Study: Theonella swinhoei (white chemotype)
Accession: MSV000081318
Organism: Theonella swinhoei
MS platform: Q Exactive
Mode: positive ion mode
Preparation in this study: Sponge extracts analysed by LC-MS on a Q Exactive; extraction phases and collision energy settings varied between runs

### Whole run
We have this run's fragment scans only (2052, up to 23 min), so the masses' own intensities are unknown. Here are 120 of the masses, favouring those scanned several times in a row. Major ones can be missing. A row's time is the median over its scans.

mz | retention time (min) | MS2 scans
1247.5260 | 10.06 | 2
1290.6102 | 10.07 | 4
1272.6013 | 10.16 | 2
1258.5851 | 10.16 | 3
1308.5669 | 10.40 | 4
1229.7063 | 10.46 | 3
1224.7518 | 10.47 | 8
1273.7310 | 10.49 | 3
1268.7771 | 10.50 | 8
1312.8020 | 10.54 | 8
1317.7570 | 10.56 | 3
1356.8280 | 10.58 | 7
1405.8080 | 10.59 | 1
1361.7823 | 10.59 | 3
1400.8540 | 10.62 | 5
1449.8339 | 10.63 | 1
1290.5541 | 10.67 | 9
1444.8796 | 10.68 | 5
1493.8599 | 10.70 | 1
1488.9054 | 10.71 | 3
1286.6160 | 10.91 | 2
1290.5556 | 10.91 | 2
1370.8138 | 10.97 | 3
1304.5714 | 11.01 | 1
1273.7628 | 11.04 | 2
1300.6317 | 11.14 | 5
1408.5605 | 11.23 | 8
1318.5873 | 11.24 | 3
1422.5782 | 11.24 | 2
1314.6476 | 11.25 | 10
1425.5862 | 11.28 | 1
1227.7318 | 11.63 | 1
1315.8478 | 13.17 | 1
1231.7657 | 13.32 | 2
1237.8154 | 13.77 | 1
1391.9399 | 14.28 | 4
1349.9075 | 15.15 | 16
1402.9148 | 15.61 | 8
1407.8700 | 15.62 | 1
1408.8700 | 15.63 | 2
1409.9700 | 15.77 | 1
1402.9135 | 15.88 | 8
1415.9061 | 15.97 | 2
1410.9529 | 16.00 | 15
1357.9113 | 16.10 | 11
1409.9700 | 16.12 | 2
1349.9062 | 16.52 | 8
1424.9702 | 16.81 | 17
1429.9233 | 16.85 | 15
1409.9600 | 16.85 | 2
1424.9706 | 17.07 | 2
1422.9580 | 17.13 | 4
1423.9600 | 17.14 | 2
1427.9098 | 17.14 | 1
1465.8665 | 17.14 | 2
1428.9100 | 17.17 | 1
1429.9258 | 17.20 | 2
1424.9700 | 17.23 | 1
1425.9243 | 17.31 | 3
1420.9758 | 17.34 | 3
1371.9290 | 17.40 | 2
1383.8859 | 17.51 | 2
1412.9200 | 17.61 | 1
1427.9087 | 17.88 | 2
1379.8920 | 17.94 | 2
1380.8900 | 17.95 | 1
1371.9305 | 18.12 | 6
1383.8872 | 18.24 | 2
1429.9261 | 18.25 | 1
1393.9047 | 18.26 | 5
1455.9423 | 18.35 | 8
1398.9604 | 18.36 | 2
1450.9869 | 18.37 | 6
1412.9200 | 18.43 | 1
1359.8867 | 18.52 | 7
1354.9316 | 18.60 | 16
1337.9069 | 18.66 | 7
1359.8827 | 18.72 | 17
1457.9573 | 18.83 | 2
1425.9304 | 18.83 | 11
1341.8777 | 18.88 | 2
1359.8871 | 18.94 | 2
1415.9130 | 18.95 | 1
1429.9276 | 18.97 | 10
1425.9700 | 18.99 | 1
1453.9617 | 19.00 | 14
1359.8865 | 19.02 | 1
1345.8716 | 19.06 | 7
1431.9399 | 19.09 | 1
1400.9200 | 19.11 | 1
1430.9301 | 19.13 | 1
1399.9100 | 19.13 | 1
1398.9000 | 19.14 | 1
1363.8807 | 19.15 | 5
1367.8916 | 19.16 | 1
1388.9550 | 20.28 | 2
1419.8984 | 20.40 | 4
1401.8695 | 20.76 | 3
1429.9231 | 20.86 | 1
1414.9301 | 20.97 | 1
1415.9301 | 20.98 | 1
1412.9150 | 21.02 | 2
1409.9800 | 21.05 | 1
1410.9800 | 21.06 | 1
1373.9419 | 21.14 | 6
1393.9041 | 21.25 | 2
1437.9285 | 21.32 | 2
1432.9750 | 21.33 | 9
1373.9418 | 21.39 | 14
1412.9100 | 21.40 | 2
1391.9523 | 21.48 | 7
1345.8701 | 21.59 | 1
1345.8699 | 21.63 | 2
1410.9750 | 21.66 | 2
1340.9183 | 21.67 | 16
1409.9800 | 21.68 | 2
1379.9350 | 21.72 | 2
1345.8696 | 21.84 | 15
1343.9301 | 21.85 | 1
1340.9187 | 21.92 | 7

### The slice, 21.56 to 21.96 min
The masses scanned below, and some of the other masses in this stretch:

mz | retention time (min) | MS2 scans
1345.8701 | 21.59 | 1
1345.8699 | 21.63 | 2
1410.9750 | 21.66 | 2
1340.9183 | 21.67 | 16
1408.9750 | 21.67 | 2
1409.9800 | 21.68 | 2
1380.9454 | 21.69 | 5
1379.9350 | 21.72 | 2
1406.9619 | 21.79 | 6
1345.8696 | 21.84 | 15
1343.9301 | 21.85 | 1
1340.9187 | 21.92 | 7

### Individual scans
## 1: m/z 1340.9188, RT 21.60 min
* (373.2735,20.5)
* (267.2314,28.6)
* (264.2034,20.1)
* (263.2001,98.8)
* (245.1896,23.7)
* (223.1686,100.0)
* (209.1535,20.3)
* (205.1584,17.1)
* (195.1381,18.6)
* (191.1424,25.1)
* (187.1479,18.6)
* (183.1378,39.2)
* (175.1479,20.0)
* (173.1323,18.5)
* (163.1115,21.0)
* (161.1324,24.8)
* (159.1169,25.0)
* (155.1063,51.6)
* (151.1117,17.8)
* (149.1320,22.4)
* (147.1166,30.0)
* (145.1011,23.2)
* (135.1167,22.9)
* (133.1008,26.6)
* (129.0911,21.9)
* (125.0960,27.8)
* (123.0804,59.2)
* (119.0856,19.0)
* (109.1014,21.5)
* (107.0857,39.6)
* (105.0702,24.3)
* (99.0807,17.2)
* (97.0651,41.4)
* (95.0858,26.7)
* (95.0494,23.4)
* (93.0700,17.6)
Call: Likely formula C73H126O20 ([M+NH4]+, ion C73H130NO20+). (p = 0.78).
Assigned peaks:
  209.1535 C13H21O2+
  195.1381 C12H19O2+
  119.0856 C9H11+
  109.1014 C8H13+
  107.0857 C8H11+
  105.0702 C8H9+
  99.0807 C6H11O+
  97.0651 C6H9O+
  95.0858 C7H11+
  95.0494 C6H7O+
  93.0700 C7H9+

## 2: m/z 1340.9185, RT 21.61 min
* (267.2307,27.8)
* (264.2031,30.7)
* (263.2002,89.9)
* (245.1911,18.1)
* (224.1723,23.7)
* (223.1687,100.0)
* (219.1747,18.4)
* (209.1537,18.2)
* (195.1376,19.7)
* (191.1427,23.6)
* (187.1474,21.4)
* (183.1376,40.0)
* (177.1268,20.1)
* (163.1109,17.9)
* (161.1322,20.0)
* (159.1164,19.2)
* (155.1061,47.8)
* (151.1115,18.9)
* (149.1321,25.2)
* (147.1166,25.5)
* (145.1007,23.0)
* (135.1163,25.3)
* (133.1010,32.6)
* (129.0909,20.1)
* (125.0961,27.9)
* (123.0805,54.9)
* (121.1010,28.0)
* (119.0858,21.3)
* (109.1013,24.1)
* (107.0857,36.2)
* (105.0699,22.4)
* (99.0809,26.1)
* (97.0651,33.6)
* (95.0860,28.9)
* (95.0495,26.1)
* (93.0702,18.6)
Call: Likely formula C73H126O20 ([M+NH4]+, ion C73H130NO20+).

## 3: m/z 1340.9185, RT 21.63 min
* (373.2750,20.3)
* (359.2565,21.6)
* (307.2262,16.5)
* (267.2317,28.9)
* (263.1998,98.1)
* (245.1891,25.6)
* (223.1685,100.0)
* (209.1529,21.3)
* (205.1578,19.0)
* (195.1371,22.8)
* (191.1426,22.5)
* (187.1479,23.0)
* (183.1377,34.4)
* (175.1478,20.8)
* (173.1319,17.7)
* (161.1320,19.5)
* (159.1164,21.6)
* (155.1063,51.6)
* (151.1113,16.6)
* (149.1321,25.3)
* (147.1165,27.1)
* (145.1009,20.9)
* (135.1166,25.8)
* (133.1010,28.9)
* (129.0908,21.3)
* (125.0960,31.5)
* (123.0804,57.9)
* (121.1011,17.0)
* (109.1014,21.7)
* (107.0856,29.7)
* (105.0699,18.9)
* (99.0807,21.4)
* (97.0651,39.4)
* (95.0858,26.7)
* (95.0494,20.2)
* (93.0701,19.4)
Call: Likely formula C73H126O20 ([M+NH4]+, ion C73H130NO20+). This ion alone may not settle the call. (p = 0.83).
Assigned peaks:
  373.2750 C24H37O3+
  109.1014 C8H13+
  107.0856 C8H11+
  105.0699 C8H9+
  99.0807 C6H11O+
  97.0651 C6H9O+
  95.0858 C7H11+
  95.0494 C6H7O+
  93.0701 C7H9+

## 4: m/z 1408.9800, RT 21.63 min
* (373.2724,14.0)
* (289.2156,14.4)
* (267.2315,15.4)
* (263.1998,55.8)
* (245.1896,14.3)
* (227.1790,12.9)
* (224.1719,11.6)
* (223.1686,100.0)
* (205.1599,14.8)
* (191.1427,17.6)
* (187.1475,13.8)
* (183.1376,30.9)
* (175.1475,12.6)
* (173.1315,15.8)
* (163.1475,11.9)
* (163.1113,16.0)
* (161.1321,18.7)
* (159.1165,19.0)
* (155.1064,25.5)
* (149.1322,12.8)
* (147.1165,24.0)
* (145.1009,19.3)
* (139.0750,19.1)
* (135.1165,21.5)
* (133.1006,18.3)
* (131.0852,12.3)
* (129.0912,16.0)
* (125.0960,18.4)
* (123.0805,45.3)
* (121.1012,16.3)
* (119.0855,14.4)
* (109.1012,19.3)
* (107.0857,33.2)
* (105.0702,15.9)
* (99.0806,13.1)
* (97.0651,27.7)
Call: Best ion formula, uncertain: C78H138NO20+.

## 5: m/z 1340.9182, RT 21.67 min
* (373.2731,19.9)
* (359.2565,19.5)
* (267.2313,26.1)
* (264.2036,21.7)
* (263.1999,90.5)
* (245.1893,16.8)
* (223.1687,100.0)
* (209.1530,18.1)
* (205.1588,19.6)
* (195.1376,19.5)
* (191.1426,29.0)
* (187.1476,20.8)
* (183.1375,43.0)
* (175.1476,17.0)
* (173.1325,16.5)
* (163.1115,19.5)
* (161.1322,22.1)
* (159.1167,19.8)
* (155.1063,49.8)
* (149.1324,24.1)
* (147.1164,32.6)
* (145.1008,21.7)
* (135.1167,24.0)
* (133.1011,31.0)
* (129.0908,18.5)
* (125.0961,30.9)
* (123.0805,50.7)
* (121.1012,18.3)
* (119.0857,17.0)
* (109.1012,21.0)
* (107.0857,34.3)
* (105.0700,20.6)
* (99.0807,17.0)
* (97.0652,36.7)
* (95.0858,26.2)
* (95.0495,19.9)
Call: Likely formula C73H126O20 ([M+NH4]+, ion C73H130NO20+). This ion alone may not settle the call. (p = 0.83).
Assigned peaks:
  119.0857 C9H11+
  109.1012 C8H13+
  107.0857 C8H11+
  105.0700 C8H9+
  99.0807 C6H11O+
  97.0652 C6H9O+
  95.0858 C7H11+
  95.0495 C6H7O+

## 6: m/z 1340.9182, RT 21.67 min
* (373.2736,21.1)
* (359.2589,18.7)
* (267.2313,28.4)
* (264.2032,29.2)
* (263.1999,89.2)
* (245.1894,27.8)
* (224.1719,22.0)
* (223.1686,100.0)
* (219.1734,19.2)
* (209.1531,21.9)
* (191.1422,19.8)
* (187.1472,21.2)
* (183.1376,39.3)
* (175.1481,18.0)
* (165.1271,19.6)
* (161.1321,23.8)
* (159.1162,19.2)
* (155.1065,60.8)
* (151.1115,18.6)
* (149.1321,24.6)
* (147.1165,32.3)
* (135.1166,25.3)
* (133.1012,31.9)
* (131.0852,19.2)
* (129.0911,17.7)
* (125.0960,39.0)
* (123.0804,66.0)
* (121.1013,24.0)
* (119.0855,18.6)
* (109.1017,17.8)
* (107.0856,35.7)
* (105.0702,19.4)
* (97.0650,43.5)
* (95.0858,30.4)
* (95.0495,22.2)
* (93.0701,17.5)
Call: Likely formula C73H126O20 ([M+NH4]+, ion C73H130NO20+). This ion alone may not settle the call. (p = 0.83).
Assigned peaks:
  373.2736 C24H37O3+
  359.2589 C23H35O3+
  165.1271 C11H17O+
  131.0852 C10H11+
  119.0855 C9H11+
  109.1017 C8H13+
  107.0856 C8H11+
  105.0702 C8H9+
  97.0650 C6H9O+
  95.0858 C7H11+
  95.0495 C6H7O+
  93.0701 C7H9+

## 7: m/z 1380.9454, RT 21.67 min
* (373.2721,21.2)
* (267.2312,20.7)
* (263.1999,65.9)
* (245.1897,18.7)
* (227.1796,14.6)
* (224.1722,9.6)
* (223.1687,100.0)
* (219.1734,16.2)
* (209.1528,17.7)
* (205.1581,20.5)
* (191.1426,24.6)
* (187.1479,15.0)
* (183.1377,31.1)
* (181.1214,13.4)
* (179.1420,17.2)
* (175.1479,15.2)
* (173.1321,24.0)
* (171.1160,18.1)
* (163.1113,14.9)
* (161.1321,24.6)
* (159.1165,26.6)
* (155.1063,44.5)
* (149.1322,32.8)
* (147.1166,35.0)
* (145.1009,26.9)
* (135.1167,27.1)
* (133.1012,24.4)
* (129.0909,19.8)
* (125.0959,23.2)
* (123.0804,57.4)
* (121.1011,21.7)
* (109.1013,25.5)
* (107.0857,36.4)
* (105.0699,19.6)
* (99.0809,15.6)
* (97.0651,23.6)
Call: Best ion formula, uncertain: C76H134NO20+. This ion alone may not settle the call. (p = 0.73).
Assigned peaks:
  227.1796 C17H23+
  109.1013 C8H13+
  107.0857 C8H11+
  105.0699 C8H9+
  99.0809 C6H11O+
  97.0651 C6H9O+

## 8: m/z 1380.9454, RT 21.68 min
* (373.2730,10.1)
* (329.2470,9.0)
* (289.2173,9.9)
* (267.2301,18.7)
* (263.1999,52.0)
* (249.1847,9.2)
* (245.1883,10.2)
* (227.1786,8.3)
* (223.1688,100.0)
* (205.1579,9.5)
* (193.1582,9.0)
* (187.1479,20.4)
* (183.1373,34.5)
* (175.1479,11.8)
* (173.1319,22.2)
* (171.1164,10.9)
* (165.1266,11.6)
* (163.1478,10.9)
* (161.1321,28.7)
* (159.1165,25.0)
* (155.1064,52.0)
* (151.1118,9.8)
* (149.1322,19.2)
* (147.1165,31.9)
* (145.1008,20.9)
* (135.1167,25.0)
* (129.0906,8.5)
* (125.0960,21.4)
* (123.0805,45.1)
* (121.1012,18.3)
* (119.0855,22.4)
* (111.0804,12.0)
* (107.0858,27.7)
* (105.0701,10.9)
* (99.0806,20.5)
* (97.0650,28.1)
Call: Best ion formula, uncertain: C76H134NO20+. This ion alone may not settle the call. (p = 0.73).
Assigned peaks:
  289.2173 C19H29O2+
  163.1478 C12H19+
  119.0855 C9H11+
  111.0804 C7H11O+
  107.0858 C8H11+
  105.0701 C8H9+
  99.0806 C6H11O+
  97.0650 C6H9O+

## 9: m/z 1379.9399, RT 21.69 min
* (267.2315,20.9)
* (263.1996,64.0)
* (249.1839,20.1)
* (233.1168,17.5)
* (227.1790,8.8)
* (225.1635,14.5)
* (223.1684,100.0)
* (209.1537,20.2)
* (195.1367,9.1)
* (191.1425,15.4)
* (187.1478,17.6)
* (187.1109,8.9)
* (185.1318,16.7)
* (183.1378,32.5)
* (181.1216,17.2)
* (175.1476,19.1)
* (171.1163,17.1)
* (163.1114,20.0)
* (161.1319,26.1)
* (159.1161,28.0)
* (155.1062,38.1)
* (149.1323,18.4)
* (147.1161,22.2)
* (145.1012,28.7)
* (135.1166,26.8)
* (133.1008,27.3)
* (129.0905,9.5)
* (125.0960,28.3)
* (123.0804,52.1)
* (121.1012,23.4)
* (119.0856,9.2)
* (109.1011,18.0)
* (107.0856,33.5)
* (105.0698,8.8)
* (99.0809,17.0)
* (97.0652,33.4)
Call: By mass alone: 119.0856 C9H11+, 109.1011 C8H13+, 107.0856 C8H11+, 105.0698 C8H9+, 99.0809 C6H11O+, 97.0652 C6H9O+.

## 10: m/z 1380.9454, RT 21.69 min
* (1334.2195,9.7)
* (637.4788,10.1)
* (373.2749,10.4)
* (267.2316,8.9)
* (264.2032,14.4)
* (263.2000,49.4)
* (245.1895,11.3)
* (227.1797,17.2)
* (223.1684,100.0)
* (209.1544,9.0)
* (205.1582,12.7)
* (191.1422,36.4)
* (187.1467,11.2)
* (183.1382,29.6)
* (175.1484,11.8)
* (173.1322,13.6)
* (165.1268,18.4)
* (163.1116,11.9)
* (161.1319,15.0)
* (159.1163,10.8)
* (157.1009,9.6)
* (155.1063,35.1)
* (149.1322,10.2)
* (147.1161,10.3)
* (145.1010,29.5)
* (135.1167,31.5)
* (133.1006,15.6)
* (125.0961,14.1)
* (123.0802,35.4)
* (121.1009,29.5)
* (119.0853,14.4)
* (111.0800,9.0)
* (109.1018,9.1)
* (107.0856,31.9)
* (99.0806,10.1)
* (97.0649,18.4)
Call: Best ion formula, uncertain: C76H134NO20+. This ion alone may not settle the call. (p = 0.73).
Assigned peaks:
  373.2749 C24H37O3+
  227.1797 C17H23+
  209.1544 C13H21O2+
  157.1009 C12H13+
  119.0853 C9H11+
  111.0800 C7H11O+
  109.1018 C8H13+
  107.0856 C8H11+
  99.0806 C6H11O+
  97.0649 C6H9O+

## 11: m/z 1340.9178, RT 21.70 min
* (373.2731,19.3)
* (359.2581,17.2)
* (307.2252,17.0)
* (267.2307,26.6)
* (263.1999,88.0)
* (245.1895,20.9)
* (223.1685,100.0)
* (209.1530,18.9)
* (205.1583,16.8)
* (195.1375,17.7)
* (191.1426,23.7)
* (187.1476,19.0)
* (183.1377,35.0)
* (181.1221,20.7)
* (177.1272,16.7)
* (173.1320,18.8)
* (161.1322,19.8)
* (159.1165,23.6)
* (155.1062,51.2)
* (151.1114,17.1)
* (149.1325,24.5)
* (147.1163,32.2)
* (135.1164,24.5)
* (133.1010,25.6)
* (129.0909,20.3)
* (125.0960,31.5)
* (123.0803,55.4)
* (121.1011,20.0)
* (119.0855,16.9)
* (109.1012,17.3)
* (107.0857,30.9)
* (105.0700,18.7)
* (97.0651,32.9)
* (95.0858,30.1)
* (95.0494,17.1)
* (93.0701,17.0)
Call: Best ion formula, uncertain: C73H130NO20+. This ion alone may not settle the call.

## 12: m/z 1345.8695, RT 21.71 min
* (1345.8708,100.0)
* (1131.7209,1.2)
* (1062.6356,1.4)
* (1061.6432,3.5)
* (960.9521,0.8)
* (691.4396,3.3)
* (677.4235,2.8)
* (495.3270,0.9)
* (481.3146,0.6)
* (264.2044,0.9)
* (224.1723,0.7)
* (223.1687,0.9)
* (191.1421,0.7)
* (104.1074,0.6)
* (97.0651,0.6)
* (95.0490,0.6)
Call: Likely formula C73H126O20 ([M+Na]+, ion C73H126NaO20+). (p = 0.82).
Chance of each structure for C73H126O20 [M+Na]+:
  COC1CC(C)OC(CCC(C)C(O)C(C)C2OC(=O)C(C)=CCC(O)CC3C=CCC(CC(OC)C(C)C(O)CC(O)C(C)C(C(C)C(O)C(C)CCC4CC(OC)CC(C)O4)OC(=O)C(C)=CCC(O)CC4C=CCC(CC(OC)CC(O)CC(O)C2C)O4)O3)C1: 24%
  bistheonellide C, COC1CC(C)OC(CCC(C)C(O)C(C)C2OC(=O)C(C)=CCC(O)CC3C=CCC(CC(OC)C(C)C(O)CC(O)C(C)C(C(C)C(O)C(C)CCC4CC(OC)CC(C)O4)OC(=O)C(C)=CCC(O)CC4C=CCC(CC(O)C(C)C(O)CC(O)C2C)O4)O3)C1: 21%
  COC1CCOC(CCC(C)C(O)C(C)C2OC(=O)C(C)=CCC(O)CC3C=CCC(CC(OC)C(C)C(O)CC(O)C(C)C(C(C)C(O)C(C)CCC4CC(OC)CC(C)O4)OC(=O)C(C)=CCC(O)CC4C=CCC(CC(OC)C(C)C(O)CC(O)C2C)O4)O3)C1: 8%
  COC1CC(C)OC(CCC(C)C(O)C(C)C2OC(=O)C(C)=CCC(O)CC3C=CCC(CC(OC)C(C)C(O)CC(O)C(C)C(C(C)C(O)C(C)CCC4CC(O)CC(C)O4)OC(=O)C(C)=CCC(O)CC4C=CCC(CC(OC)C(C)C(O)CC(O)C2C)O4)O3)C1 (in silico): 4%
  not listed: 43%
Assigned peaks:
  1345.8708 precursor
  481.3146 C25H46NaO7+
  97.0651 C6H9O+
  95.0490 C6H7O+

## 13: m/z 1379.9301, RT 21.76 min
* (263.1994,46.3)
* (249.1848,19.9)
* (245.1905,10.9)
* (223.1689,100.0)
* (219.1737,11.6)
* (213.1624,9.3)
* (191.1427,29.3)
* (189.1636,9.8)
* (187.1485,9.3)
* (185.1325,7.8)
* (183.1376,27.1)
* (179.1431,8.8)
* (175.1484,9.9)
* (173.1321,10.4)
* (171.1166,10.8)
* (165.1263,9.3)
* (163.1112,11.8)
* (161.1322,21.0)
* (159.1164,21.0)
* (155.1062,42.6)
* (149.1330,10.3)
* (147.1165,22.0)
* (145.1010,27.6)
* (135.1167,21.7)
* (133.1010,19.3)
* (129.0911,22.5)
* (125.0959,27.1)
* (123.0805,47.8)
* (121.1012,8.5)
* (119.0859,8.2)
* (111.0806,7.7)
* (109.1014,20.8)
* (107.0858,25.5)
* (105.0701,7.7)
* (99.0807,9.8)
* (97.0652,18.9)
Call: By mass alone: 119.0859 C9H11+, 109.1014 C8H13+, 107.0858 C8H11+, 105.0701 C8H9+, 99.0807 C6H11O+, 97.0652 C6H9O+.

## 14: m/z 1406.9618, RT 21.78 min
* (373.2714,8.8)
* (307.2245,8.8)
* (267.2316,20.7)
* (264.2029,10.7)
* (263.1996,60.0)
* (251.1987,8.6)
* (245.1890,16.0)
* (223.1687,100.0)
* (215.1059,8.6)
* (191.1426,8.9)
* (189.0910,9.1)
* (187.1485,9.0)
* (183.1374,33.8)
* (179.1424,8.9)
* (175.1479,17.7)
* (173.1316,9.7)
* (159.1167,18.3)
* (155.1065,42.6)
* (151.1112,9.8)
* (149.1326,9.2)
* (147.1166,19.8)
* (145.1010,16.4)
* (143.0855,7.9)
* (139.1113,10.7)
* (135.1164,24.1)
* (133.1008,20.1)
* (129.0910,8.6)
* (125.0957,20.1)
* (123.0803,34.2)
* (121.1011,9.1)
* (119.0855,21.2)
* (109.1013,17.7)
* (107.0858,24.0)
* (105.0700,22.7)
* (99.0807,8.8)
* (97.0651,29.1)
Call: Best ion formula, uncertain: C78H136NO20+. This scan alone may not settle the call. (p = 0.81).
Assigned peaks:
  189.0910 C12H13O2+
  143.0855 C11H11+
  119.0855 C9H11+
  109.1013 C8H13+
  107.0858 C8H11+
  105.0700 C8H9+
  99.0807 C6H11O+
  97.0651 C6H9O+

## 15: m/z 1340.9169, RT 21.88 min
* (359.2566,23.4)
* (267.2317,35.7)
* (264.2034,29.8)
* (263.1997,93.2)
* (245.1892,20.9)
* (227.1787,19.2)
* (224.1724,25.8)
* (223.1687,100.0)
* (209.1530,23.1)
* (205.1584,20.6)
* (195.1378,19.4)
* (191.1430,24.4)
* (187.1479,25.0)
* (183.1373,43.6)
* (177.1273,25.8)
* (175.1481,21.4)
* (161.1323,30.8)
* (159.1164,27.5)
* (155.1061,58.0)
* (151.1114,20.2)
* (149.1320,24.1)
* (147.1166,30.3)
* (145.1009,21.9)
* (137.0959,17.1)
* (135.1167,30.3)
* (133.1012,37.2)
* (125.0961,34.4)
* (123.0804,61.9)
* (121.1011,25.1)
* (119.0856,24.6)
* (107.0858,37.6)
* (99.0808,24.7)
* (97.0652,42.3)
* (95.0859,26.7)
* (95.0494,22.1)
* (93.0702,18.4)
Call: Appears at about the same time as scan 12, and the two masses fit one molecule, C73H126O20, as [M+Na]+ there and [M+NH4]+ here. That would make the ion C73H130NO20+.
Assigned peaks:
  195.1378 C12H19O2+
  177.1273 C12H17O+
  137.0959 C9H13O+
  119.0856 C9H11+
  107.0858 C8H11+
  99.0808 C6H11O+
  97.0652 C6H9O+
  95.0859 C7H11+
  95.0494 C6H7O+
  93.0702 C7H9+

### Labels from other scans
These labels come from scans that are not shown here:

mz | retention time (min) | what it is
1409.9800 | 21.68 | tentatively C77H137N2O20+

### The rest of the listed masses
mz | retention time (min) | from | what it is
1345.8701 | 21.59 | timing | probably [M+Na]+ of the molecule that gives 1340.9183 (C73H126O20)
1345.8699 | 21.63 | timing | probably [M+Na]+ of the molecule that gives 1340.9183 (C73H126O20)
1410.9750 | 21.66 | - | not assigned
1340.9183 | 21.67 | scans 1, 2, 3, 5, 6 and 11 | probably C73H126O20 [M+NH4]+
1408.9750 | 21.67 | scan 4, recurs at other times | tentatively C78H138NO20+ (perhaps background, or a peak's tail)
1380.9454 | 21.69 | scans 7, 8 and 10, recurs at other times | tentatively C76H134NO20+ (perhaps background, or a peak's tail)
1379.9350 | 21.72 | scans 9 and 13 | not assigned
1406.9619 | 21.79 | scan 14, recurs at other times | tentatively C78H136NO20+ (perhaps background, or a peak's tail)
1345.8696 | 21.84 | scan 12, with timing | probably [M+Na]+ of the molecule that gives 1340.9187 (C73H126O20)
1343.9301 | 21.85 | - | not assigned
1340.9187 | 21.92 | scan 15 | probably C73H126O20 [M+NH4]+

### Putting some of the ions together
- At 21.67 min, 3 masses probably come from one molecule, C73H126O20: 1340.9183 [M+NH4]+, 1345.8699 [M+Na]+ and 1345.8701 [M+Na]+.
- At 21.92 min, 2 masses probably come from one molecule, C73H126O20: 1340.9187 [M+NH4]+ and 1345.8696 [M+Na]+.